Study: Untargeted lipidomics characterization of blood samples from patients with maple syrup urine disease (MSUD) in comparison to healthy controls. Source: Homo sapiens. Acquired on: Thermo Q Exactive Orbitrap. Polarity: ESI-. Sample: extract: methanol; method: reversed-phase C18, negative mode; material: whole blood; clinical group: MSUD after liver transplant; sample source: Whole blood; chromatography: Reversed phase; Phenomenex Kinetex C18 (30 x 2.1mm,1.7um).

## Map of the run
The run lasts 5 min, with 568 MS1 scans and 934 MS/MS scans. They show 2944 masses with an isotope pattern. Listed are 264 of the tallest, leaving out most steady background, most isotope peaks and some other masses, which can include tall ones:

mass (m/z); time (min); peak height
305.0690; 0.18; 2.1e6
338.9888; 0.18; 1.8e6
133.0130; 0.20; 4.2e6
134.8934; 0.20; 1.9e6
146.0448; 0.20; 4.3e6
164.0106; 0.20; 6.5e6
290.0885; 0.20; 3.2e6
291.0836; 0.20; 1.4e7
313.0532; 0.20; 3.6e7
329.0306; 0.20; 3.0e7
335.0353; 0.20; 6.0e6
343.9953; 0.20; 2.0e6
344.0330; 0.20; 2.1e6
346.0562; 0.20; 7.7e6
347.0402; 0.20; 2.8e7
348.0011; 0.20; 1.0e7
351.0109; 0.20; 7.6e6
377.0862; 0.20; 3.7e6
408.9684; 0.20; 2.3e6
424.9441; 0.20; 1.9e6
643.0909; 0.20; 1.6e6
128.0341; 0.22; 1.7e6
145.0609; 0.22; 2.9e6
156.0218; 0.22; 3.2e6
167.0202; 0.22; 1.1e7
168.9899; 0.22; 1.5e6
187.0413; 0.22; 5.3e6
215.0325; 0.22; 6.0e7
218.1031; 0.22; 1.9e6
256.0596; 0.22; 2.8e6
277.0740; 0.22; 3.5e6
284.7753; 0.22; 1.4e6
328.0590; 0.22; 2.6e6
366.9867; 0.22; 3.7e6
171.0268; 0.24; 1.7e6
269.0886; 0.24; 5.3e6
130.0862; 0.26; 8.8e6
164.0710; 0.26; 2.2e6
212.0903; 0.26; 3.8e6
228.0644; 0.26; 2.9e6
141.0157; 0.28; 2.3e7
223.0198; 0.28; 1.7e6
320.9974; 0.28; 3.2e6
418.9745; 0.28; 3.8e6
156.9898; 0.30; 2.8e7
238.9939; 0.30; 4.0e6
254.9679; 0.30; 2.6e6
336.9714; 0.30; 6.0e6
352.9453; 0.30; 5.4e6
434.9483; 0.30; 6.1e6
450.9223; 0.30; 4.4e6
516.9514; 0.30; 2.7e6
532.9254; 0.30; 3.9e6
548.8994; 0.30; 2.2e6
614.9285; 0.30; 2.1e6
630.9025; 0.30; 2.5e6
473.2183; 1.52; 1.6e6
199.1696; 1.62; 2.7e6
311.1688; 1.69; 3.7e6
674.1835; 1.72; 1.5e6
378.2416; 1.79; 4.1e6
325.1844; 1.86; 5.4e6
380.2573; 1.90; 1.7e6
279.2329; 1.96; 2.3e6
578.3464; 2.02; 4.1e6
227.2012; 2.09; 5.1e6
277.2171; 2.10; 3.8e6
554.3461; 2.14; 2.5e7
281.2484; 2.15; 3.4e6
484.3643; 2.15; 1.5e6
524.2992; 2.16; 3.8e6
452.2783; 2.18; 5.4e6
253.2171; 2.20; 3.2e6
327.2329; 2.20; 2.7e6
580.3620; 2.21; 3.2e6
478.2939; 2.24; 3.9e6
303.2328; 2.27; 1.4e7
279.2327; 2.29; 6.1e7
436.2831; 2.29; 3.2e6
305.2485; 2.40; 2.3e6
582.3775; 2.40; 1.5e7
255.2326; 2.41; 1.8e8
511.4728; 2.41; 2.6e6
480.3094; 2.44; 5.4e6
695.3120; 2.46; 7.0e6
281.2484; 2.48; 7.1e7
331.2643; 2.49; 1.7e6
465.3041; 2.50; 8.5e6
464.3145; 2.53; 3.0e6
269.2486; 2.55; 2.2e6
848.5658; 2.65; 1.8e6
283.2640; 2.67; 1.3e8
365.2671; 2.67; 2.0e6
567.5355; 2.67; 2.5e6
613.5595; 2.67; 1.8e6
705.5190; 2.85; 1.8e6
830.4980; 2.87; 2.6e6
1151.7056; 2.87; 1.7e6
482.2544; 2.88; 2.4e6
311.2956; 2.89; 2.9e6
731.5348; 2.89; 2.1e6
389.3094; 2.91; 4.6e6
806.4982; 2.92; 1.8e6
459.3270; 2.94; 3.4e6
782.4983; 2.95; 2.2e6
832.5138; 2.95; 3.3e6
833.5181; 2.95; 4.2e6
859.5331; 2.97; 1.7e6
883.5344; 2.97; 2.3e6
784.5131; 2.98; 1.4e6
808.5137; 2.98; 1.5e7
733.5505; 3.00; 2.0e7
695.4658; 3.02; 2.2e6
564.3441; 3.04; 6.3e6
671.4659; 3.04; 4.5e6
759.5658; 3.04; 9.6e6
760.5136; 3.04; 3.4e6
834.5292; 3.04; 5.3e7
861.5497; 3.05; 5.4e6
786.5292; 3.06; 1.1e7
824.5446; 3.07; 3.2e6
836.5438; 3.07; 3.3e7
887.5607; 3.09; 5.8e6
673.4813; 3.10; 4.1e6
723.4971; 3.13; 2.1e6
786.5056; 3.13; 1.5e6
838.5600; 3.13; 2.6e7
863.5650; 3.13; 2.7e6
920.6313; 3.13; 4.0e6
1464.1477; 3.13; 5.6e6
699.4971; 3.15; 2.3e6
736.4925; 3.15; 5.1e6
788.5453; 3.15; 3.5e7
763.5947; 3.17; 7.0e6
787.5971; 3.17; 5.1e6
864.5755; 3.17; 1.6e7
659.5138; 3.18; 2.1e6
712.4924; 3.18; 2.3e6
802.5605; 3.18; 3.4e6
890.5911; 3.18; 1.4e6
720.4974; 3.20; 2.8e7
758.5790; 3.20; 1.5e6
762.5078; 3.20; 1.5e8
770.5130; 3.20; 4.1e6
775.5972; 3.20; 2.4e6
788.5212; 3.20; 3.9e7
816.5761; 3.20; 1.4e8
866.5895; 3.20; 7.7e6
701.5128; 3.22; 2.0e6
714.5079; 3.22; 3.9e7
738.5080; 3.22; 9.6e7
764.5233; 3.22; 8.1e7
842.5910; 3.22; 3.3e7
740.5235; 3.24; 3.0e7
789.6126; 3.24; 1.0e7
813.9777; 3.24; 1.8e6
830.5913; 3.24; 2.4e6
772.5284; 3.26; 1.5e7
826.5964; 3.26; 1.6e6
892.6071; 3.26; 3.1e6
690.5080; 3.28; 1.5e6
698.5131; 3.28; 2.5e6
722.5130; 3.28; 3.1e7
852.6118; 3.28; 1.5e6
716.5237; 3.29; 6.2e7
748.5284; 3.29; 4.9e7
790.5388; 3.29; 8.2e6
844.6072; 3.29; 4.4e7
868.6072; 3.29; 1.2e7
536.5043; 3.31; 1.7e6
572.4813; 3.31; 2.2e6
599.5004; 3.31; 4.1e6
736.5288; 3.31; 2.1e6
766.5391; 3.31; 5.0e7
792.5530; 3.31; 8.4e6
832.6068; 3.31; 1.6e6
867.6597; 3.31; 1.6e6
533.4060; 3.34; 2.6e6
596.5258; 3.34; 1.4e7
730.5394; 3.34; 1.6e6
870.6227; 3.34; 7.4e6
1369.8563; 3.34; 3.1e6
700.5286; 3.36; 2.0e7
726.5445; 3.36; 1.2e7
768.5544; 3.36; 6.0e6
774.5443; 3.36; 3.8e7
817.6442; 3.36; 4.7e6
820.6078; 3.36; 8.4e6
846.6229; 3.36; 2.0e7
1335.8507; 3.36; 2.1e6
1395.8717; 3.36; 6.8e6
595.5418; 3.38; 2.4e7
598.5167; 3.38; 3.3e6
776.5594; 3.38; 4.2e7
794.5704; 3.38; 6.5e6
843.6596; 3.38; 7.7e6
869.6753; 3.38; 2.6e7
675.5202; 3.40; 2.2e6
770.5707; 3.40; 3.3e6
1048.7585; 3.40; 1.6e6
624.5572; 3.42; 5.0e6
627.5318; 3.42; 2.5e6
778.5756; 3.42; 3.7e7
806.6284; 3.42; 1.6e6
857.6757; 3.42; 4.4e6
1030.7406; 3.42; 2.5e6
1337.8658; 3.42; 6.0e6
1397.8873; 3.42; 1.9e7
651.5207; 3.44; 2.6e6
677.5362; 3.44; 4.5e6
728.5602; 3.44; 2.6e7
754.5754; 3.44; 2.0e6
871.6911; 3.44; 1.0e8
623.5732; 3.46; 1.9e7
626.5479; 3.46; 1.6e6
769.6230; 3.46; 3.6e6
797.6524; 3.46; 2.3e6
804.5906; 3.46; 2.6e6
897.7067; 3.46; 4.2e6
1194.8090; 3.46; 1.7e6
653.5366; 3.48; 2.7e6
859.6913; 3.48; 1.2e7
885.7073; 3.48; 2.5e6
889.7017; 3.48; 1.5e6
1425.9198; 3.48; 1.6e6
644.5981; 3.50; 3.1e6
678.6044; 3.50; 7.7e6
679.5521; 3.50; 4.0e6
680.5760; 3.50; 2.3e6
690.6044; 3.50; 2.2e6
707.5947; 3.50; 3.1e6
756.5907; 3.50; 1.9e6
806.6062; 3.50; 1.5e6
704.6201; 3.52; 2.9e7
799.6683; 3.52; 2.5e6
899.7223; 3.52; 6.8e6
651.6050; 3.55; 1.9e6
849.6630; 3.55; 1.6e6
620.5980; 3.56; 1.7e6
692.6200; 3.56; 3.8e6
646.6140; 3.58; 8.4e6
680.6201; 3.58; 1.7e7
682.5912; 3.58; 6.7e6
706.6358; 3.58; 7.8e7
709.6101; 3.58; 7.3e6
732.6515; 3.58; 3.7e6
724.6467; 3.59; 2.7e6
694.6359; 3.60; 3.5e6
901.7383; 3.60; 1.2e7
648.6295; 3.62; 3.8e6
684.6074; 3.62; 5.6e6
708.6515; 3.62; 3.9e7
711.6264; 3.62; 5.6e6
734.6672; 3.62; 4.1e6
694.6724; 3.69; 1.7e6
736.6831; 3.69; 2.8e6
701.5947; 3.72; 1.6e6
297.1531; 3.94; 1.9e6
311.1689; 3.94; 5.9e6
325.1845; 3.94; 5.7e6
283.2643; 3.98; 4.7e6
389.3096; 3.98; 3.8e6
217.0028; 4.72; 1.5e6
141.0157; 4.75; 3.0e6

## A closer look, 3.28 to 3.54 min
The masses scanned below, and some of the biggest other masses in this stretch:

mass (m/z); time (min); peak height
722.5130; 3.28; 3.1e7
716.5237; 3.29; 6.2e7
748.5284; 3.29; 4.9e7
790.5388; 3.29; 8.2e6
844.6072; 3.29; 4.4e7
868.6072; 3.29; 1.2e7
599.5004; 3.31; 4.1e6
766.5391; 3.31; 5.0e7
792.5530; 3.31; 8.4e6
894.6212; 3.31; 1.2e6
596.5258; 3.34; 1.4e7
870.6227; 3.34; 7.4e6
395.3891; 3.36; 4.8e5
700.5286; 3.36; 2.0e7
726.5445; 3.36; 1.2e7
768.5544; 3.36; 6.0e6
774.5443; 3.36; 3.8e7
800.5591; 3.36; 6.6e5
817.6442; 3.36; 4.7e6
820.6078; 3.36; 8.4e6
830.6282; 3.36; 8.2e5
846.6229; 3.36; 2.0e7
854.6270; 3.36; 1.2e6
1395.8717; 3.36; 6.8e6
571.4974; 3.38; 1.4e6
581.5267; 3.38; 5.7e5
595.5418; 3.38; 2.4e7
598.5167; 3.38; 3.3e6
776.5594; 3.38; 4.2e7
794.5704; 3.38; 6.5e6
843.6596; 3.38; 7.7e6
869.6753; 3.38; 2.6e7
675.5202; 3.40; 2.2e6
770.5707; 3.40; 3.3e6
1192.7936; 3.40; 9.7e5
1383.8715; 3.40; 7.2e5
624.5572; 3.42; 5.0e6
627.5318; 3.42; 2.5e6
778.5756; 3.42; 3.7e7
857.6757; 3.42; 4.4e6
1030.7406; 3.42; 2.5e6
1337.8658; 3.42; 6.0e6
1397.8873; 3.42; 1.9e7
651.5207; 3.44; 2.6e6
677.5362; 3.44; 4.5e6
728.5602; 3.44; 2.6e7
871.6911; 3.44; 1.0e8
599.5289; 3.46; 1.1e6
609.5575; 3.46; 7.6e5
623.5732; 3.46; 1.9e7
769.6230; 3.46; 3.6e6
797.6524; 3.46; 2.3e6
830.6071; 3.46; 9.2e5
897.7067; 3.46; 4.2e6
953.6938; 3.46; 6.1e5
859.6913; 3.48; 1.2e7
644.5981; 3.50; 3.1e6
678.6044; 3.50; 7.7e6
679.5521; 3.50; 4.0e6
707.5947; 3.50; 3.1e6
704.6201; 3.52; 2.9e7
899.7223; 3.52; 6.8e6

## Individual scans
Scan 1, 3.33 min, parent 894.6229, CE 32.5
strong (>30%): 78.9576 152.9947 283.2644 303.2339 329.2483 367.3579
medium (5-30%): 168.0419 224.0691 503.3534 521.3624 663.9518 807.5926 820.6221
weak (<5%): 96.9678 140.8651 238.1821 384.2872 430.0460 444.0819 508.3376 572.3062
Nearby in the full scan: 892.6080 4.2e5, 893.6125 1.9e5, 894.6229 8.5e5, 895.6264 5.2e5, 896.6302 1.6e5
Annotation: Fragments are those of a phosphatidylserine. Mass fits PS 20:4_24:0, C50H90NO10P, as [M-H]-.
Fragment ions:
- 820.6221 = C48H87NO7P- loss of C2H2O3
- 503.3534 = C30H50NO3P-•
- 384.2872 = C18H43NO5P-
- 367.3579 = C24H47O2-
- 329.2483 = C22H33O2-
- 283.2644 = C18H35O2-
- 224.0691 = C7H15NO5P-
- 168.0419 = C4H11NO4P-
- 152.9947 = C3H6O5P-

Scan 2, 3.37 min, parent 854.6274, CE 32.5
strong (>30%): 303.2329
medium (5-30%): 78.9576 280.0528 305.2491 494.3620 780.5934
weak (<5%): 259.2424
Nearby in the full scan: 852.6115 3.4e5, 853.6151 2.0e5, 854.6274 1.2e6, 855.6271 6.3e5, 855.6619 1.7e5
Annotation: Probably PC O-38:4, C46H86NO7P, as [M+CH3COO]-. (p = 0.83).
Fragment ions:
- 303.2329 = C20H31O2-
- 259.2424 = C19H31-

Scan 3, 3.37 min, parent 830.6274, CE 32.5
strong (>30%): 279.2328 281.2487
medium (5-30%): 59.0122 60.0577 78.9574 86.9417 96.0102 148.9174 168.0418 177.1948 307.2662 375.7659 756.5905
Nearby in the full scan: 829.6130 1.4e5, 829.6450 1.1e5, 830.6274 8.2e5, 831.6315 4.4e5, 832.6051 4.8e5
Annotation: Likely formula C44H86NO7P ([M+CH3COO]-, ion C46H89NO9P-). (p = 0.89). Class: Glycerophospholipids.
Fragment ions:
- 756.5905 = C43H83NO7P- loss of C3H6O2
- 281.2487 = C18H33O2-
- 279.2328 = C18H31O2-
- 168.0418 = C4H11NO4P-

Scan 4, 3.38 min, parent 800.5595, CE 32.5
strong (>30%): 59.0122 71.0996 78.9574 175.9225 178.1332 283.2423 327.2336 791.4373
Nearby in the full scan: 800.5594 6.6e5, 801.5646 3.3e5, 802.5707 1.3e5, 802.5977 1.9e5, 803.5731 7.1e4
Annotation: Best ion formula, uncertain: C45H80NNaO7P-. Another ion of the same compound would help confirm this.

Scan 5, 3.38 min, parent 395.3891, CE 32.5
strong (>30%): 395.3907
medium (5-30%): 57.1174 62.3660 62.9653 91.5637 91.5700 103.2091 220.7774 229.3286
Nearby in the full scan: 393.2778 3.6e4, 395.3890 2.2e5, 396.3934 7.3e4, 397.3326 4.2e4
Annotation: Best ion formula, uncertain: C26H51O2-. A better scan would help confirm this.

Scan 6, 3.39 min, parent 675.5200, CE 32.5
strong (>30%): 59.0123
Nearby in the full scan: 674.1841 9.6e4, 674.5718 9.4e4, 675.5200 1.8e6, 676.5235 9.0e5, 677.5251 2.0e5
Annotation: Best ion formula, uncertain: C41H71O7-. A better scan would help confirm this. Much of the strong signal is not assigned to this ion.

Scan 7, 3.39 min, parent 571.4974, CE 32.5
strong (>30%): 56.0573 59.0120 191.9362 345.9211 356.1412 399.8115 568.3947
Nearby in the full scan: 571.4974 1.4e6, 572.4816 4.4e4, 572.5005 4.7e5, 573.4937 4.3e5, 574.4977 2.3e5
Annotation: Ion formula C34H68ClN2O2-; adduct and structure open. Another ion of the same compound would help confirm this. Much of the strong signal is not assigned to this ion.

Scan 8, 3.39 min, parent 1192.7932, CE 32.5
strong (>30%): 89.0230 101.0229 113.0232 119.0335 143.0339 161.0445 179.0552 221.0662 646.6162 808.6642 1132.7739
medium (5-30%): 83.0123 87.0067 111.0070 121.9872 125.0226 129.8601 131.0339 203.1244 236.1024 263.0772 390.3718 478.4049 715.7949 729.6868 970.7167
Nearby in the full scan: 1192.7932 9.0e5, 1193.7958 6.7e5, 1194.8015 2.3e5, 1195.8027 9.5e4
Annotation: Ion formula C62H114NO20-; adduct and structure open. (p = 0.96). Class: Sphingolipids.
Fragment ions:
- 970.7167 = C54H100NO13-
- 808.6642 = C48H90NO8-
- 478.4049 = C33H52NO-
- 263.0772 = C10H15O8-
- 221.0662 = C8H13O7-
- 179.0552 = C6H11O6-
- 161.0445 = C6H9O5-
- 143.0339 = C6H7O4-
- 131.0339 = C5H7O4-
- 113.0232 = C5H5O3-

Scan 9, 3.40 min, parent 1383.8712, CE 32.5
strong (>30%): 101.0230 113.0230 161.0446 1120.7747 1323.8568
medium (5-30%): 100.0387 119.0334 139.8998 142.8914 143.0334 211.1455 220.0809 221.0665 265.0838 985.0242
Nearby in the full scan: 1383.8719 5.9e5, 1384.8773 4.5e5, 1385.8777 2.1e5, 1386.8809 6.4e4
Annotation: Best ion formula, uncertain: C69H127N2O25-. The call may need more than this one scan.

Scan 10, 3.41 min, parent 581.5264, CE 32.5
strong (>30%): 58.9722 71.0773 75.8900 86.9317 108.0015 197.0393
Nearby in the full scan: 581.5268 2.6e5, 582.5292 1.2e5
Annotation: Elutes with scan 7, and together they fit one molecule, C34H68N2O2, as [M+Cl]- there and [M+HCOO]- here. So this ion is probably C35H69N2O4-.

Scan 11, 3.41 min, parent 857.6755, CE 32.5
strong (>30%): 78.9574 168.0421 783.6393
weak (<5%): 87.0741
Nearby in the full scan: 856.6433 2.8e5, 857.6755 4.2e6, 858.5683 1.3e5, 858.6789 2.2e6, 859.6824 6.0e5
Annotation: Ion formula C48H94N2O8P-; adduct and structure open.

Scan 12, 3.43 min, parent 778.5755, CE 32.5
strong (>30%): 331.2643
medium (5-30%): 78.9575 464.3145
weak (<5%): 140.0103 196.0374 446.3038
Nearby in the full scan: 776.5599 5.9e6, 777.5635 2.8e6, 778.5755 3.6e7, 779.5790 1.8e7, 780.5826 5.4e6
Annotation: A weak lead: PE O-40:5, C45H82NO7P, [M-H]-. (p = 0.52).
Fragment ions:
- 464.3145 = C23H47NO6P-
- 446.3038 = C23H45NO5P-
- 331.2643 = C22H35O2-
- 196.0374 = C5H11NO5P-

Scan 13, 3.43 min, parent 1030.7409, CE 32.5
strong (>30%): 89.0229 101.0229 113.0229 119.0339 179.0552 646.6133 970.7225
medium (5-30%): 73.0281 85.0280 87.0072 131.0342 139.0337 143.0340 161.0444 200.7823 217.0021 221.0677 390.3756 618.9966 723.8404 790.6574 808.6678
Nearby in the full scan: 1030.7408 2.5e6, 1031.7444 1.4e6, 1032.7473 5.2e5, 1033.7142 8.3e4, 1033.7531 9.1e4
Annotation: Ion formula C56H104NO15-; adduct and structure open.

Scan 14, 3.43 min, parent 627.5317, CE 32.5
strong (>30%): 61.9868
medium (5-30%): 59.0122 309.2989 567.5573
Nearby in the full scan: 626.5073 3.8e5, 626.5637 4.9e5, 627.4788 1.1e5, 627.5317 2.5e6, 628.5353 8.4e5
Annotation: Best ion formula, uncertain: C36H71N2O6-. Another ion of the same compound would help confirm this. Much of the strong signal is not assigned to this ion.

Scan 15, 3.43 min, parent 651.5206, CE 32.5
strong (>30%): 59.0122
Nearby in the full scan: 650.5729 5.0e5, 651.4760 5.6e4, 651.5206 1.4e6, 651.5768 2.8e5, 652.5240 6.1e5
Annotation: Best ion formula, uncertain: C39H71O7-. A better scan would help confirm this. Much of the strong signal is not assigned to this ion.

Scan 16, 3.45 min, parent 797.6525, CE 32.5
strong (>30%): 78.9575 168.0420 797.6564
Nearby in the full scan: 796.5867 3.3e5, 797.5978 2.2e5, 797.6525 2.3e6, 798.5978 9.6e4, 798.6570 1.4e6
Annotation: Best ion formula, uncertain: C46H90N2O6P-. A better scan would help confirm this.

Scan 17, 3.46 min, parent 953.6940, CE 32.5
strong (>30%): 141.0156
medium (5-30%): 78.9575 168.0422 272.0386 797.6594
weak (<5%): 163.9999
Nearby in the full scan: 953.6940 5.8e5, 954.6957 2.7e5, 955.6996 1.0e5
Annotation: Best ion formula, uncertain: C51H99N2NaO10P-. Another ion of the same compound would help confirm this. (p = 0.88)

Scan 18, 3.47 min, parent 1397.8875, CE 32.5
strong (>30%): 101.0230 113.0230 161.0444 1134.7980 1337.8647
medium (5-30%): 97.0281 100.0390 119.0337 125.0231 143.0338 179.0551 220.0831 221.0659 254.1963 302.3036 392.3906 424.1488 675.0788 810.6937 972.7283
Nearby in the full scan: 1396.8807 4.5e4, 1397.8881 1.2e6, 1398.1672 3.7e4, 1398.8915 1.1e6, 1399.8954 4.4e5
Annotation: Elutes with scan 9, and together they fit one molecule, C68H126N2O23, as [M+HCOO]- there and [M+CH3COO]- here. So this ion is probably C70H129N2O25-.
Fragment ions:
- 1337.8647 = C68H125N2O23- loss of C2H4O2
- 1134.7980 = C61H114O18-•
- 221.0659 = C8H13O7-
- 179.0551 = C6H11O6-
- 161.0444 = C6H9O5-
- 143.0338 = C6H7O4-
- 119.0337 = C4H7O4-

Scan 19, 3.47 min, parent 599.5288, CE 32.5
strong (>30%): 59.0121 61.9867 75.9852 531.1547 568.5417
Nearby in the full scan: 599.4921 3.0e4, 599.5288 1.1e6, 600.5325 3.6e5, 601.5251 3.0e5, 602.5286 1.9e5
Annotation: Likely inorganic or metal-containing ion. (p = 0.65)

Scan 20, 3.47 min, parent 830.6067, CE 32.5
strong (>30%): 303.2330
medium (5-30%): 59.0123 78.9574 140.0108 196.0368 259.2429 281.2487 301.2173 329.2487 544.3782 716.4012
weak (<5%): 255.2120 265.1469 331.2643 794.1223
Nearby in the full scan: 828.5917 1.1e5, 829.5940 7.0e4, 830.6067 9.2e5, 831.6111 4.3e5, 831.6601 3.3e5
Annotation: A weak lead: PE O-44:7, C49H86NO7P, [M-H]-. (p = 0.55).
Fragment ions:
- 331.2643 = C22H35O2-
- 329.2487 = C22H33O2-
- 303.2330 = C20H31O2-
- 301.2173 = C20H29O2-
- 281.2487 = C18H33O2-
- 259.2429 = C19H31-
- 255.2120 = C19H27-
- 196.0368 = C5H11NO5P-
- 140.0108 = C2H7NO4P-

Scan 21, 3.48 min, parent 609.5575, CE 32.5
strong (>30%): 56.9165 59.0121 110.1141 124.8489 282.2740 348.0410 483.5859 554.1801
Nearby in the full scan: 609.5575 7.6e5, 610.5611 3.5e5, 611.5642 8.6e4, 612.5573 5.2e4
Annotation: Best ion formula, uncertain: C37H73N2O4-. A better scan would help confirm this. Much of the strong signal is not assigned to this ion.

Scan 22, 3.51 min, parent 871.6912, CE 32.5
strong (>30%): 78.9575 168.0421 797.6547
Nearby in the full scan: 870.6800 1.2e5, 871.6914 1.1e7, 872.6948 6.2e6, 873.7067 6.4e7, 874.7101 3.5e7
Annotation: Likely formula C47H93N2O6P ([M+CH3COO]-, ion C49H96N2O8P-).

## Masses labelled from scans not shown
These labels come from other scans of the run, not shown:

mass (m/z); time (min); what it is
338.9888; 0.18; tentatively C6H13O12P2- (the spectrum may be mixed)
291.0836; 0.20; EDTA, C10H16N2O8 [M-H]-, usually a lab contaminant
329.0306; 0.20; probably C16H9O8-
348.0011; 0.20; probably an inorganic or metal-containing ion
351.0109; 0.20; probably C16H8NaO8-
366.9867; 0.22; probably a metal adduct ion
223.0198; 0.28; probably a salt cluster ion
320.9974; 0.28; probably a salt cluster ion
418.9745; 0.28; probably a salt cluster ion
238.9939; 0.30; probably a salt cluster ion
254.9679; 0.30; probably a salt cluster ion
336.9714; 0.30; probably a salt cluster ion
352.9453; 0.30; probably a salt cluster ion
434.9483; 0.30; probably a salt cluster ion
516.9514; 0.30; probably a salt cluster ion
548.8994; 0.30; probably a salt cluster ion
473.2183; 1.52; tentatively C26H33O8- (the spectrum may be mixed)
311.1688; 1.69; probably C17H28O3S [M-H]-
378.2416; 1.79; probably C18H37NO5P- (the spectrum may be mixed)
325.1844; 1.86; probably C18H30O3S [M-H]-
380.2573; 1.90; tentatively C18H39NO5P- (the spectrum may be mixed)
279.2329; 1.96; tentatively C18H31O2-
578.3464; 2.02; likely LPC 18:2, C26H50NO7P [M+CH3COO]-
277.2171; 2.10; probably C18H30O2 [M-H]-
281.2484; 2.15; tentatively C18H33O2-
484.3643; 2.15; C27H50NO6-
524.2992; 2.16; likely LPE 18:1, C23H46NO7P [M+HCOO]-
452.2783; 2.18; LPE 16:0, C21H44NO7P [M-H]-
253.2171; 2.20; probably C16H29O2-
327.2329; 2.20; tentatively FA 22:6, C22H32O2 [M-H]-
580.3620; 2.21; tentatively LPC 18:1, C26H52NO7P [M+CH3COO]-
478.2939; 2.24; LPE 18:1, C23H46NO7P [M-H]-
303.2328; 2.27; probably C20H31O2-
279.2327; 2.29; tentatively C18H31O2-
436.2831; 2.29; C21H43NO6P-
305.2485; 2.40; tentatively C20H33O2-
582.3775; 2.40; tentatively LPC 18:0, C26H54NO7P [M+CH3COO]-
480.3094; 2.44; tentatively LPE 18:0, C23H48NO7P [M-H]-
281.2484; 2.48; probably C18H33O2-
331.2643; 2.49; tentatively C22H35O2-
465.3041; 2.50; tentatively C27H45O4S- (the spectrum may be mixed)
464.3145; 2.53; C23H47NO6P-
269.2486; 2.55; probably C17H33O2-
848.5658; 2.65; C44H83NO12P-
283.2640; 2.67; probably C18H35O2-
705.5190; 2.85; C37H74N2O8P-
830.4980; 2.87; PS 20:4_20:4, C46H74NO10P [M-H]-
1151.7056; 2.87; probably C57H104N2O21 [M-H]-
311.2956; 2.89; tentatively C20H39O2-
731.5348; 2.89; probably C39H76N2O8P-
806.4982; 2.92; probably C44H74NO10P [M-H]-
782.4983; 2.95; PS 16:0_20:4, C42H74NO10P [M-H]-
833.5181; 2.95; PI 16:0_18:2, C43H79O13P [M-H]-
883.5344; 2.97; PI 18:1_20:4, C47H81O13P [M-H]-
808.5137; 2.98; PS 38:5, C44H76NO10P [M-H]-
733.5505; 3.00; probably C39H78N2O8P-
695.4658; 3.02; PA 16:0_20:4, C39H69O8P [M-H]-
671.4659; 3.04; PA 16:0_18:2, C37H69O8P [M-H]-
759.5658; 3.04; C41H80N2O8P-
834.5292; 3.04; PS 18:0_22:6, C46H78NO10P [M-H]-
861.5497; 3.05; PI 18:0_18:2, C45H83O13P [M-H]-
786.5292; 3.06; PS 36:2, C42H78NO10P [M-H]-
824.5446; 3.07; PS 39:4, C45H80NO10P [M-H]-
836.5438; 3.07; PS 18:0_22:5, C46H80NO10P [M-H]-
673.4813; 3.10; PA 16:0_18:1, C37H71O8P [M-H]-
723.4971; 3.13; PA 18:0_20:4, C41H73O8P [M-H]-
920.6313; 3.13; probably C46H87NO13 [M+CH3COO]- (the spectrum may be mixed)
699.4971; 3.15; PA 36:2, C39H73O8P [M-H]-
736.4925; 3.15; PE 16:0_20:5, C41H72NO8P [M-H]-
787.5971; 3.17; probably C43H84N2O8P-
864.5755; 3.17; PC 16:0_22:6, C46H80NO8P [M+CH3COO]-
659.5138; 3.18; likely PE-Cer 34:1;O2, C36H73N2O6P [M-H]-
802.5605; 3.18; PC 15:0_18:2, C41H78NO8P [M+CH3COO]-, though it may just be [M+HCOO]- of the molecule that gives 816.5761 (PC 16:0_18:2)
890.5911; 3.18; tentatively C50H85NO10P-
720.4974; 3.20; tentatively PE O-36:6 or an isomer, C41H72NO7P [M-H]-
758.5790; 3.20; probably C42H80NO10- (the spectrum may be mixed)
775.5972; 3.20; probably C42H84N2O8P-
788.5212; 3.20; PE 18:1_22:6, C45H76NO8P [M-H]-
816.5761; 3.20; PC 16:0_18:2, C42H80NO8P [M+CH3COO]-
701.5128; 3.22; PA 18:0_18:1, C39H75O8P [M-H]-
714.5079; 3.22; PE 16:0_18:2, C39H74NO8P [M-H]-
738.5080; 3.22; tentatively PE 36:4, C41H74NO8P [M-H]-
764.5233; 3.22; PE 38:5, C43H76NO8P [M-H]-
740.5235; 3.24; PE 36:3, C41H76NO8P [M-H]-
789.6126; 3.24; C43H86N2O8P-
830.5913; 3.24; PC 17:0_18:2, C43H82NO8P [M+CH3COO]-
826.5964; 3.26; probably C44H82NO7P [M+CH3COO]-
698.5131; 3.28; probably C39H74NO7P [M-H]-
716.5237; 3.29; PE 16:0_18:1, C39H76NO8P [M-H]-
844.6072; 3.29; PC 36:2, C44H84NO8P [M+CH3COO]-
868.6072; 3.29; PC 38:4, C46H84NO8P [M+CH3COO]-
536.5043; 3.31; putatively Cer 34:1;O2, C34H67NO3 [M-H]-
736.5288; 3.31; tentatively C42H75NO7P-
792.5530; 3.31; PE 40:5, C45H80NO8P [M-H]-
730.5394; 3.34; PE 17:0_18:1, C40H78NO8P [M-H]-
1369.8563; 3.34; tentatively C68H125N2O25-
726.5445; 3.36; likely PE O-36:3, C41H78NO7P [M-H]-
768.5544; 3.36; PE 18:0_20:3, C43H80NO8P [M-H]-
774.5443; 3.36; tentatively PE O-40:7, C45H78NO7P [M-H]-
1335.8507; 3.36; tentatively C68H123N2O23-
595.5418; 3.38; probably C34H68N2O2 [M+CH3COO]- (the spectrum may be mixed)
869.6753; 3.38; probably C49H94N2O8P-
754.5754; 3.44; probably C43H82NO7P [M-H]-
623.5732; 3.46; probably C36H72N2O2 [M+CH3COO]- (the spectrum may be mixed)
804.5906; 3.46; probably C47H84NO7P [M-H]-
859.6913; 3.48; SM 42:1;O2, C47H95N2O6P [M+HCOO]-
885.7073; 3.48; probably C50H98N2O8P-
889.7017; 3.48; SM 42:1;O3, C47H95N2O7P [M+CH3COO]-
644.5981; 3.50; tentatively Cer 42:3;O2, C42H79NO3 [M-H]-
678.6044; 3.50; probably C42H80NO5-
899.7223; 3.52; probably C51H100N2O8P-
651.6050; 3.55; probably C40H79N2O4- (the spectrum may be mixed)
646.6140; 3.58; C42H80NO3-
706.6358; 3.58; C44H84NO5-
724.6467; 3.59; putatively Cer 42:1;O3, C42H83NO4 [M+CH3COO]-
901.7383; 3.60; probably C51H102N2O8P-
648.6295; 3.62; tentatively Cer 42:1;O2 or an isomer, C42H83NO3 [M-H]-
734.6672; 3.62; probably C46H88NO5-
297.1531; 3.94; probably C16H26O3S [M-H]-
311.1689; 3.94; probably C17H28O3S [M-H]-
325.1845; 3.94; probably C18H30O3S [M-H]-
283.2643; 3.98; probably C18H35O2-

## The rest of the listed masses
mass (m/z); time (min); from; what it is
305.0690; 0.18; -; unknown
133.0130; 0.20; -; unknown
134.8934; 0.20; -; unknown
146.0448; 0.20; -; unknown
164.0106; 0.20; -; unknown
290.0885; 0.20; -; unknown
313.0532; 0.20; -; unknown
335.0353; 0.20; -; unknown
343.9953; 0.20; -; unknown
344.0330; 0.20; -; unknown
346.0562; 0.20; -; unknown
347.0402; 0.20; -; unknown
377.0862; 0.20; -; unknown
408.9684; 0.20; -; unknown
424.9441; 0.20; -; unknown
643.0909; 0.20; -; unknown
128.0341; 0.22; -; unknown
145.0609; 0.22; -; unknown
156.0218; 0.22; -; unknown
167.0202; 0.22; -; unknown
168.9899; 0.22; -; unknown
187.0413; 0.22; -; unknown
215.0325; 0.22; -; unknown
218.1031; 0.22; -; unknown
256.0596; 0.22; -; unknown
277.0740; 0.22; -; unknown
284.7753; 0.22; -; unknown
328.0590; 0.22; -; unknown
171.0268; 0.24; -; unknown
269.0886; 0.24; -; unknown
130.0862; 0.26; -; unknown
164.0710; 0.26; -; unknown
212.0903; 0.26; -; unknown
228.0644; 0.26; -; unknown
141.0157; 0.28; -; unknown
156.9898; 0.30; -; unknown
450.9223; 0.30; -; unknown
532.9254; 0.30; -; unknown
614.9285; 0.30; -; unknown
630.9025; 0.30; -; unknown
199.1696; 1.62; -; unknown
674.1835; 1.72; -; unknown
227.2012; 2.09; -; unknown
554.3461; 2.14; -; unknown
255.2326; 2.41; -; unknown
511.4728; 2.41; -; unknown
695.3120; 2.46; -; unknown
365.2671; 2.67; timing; probably [M-H+CH3COONa]- of the molecule that gives 283.2640 (C18H36O2)
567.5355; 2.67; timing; probably [2M-H]- of the molecule that gives 283.2640 (C18H36O2)
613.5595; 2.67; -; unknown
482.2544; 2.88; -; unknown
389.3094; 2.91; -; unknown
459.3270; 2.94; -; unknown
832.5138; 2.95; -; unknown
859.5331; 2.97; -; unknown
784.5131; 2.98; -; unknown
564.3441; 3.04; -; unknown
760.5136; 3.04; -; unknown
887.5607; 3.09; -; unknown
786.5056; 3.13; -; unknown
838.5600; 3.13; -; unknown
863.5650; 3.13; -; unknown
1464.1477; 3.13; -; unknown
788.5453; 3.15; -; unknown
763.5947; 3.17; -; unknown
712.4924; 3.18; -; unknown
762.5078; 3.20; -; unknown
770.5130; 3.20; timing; probably [M-H-H2O]- of the molecule that gives 788.5212 (PE 18:1_22:6)
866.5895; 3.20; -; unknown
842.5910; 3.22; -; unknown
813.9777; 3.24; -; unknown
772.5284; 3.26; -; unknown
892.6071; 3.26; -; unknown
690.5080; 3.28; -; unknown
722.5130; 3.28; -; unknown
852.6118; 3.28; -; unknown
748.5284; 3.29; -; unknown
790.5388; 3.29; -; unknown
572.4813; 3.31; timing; probably [M+Cl]- of the molecule that gives 536.5043 (putatively Cer 34:1;O2)
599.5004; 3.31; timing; probably [M+NO3]- of the molecule that gives 536.5043 (putatively Cer 34:1;O2)
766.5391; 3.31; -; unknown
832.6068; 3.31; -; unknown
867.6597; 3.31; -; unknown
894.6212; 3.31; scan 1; PS 20:4_24:0, C50H90NO10P [M-H]-
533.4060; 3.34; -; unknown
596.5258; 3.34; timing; probably [M+CH3COO]- of the molecule that gives 536.5043 (putatively Cer 34:1;O2)
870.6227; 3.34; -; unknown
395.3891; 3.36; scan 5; tentatively C26H51O2-
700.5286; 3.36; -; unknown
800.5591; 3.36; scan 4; tentatively C45H80NNaO7P-
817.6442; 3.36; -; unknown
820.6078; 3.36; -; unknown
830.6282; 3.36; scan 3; probably C44H86NO7P [M+CH3COO]-
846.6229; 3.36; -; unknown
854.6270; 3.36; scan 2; likely PC O-38:4, C46H86NO7P [M+CH3COO]-
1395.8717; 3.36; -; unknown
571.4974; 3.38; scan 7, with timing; probably [M+Cl]- of the molecule that gives 595.5418 (C34H68N2O2)
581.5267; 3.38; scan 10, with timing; probably [M+HCOO]- of the molecule that gives 595.5418 (C34H68N2O2)
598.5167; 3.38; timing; probably [M+NO3]- of the molecule that gives 595.5418 (C34H68N2O2)
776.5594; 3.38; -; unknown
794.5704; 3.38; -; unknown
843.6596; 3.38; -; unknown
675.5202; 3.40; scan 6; tentatively C41H71O7- (the spectrum may be mixed)
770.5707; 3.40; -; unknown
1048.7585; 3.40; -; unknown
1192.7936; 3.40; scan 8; C62H114NO20-
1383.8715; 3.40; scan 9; tentatively C69H127N2O25-, which with 1337.8658 and 1397.8873 fits [M+HCOO]- of C68H126N2O23
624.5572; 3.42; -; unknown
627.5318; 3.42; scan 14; tentatively C36H71N2O6- (the spectrum may be mixed)
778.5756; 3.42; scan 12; tentatively PE O-40:5, C45H82NO7P [M-H]-
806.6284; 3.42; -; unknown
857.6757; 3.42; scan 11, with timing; probably [M+HCOO]- of the molecule that gives 871.6911 (C47H93N2O6P)
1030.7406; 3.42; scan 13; probably C56H104NO15-
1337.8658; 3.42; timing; probably [M-H]- of the molecule that gives 1383.8715 (tentatively C68H126N2O23)
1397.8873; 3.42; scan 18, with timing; probably [M+CH3COO]- of the molecule that gives 1383.8715 (tentatively C68H126N2O23)
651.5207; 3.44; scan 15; tentatively C39H71O7- (the spectrum may be mixed)
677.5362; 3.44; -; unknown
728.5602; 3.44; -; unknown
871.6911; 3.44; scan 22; probably C47H93N2O6P [M+CH3COO]-
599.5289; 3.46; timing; probably [M+Cl]- of the molecule that gives 623.5732 (C36H72N2O2)
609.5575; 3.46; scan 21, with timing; probably [M+HCOO]- of the molecule that gives 623.5732 (C36H72N2O2)
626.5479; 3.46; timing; probably [M+NO3]- of the molecule that gives 623.5732 (C36H72N2O2)
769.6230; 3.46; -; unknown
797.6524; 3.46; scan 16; tentatively C46H90N2O6P-
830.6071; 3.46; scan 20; tentatively PE O-44:7, C49H86NO7P [M-H]-
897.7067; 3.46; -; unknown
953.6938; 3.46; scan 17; tentatively C51H99N2NaO10P-
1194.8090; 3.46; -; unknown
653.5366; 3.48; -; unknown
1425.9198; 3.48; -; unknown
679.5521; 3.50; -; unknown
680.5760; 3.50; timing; probably [M+Cl]- of the molecule that gives 644.5981 (tentatively Cer 42:3;O2)
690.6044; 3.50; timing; probably [M+HCOO]- of the molecule that gives 644.5981 (tentatively Cer 42:3;O2)
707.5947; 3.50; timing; probably [M+NO3]- of the molecule that gives 644.5981 (tentatively Cer 42:3;O2)
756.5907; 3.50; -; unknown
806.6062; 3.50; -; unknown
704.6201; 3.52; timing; probably [M+CH3COO]- of the molecule that gives 644.5981 (tentatively Cer 42:3;O2)
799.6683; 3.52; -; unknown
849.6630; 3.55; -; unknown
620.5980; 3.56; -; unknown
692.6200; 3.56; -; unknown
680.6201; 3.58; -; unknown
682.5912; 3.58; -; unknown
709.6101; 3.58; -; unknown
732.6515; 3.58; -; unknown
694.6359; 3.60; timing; probably [M+HCOO]- of the molecule that gives 648.6295 (tentatively Cer 42:1;O2 or an isomer)
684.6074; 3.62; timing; probably [M+Cl]- of the molecule that gives 648.6295 (tentatively Cer 42:1;O2 or an isomer)
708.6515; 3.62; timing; probably [M+CH3COO]- of the molecule that gives 648.6295 (tentatively Cer 42:1;O2 or an isomer)
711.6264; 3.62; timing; probably [M+NO3]- of the molecule that gives 648.6295 (tentatively Cer 42:1;O2 or an isomer)
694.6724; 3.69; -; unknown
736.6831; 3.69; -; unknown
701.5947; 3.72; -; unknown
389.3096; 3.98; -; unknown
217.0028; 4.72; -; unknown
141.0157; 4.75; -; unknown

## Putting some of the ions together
- At 2.67 min, 3 masses probably come from one molecule, C18H36O2: 283.2640 [M-H]-, 365.2671 [M-H+CH3COONa]- and 567.5355 [2M-H]-.
- At 3.20 min, 2 masses probably come from one molecule, PE 18:1_22:6 (C45H76NO8P): 788.5212 [M-H]- and 770.5130 [M-H-H2O]-.
- At 3.31 min, 4 masses probably come from one molecule, putatively Cer 34:1;O2 (C34H67NO3): 536.5043 [M-H]-, 596.5258 [M+CH3COO]-, 572.4813 [M+Cl]- and 599.5004 [M+NO3]-.
- At 3.38 min, 4 masses probably come from one molecule, C34H68N2O2: 595.5418 [M+CH3COO]-, 581.5267 [M+HCOO]-, 571.4974 [M+Cl]- and 598.5167 [M+NO3]-.
- At 3.40 min, 3 masses probably come from one molecule, C68H126N2O23: 1383.8715 [M+HCOO]-, 1337.8658 [M-H]- and 1397.8873 [M+CH3COO]-.
- At 3.44 min, 2 masses probably come from one molecule, C47H93N2O6P: 871.6911 [M+CH3COO]- and 857.6757 [M+HCOO]-.
- At 3.46 min, 4 masses probably come from one molecule, C36H72N2O2: 623.5732 [M+CH3COO]-, 609.5575 [M+HCOO]-, 599.5289 [M+Cl]- and 626.5479 [M+NO3]-.
- At 3.50 min, 5 masses probably come from one molecule, tentatively Cer 42:3;O2 (C42H79NO3): 644.5981 [M-H]-, 690.6044 [M+HCOO]-, 704.6201 [M+CH3COO]-, 680.5760 [M+Cl]- and 707.5947 [M+NO3]-.
- At 3.62 min, 5 masses probably come from one molecule, tentatively Cer 42:1;O2 or an isomer (C42H83NO3): 648.6295 [M-H]-, 694.6359 [M+HCOO]-, 708.6515 [M+CH3COO]-, 684.6074 [M+Cl]- and 711.6264 [M+NO3]-.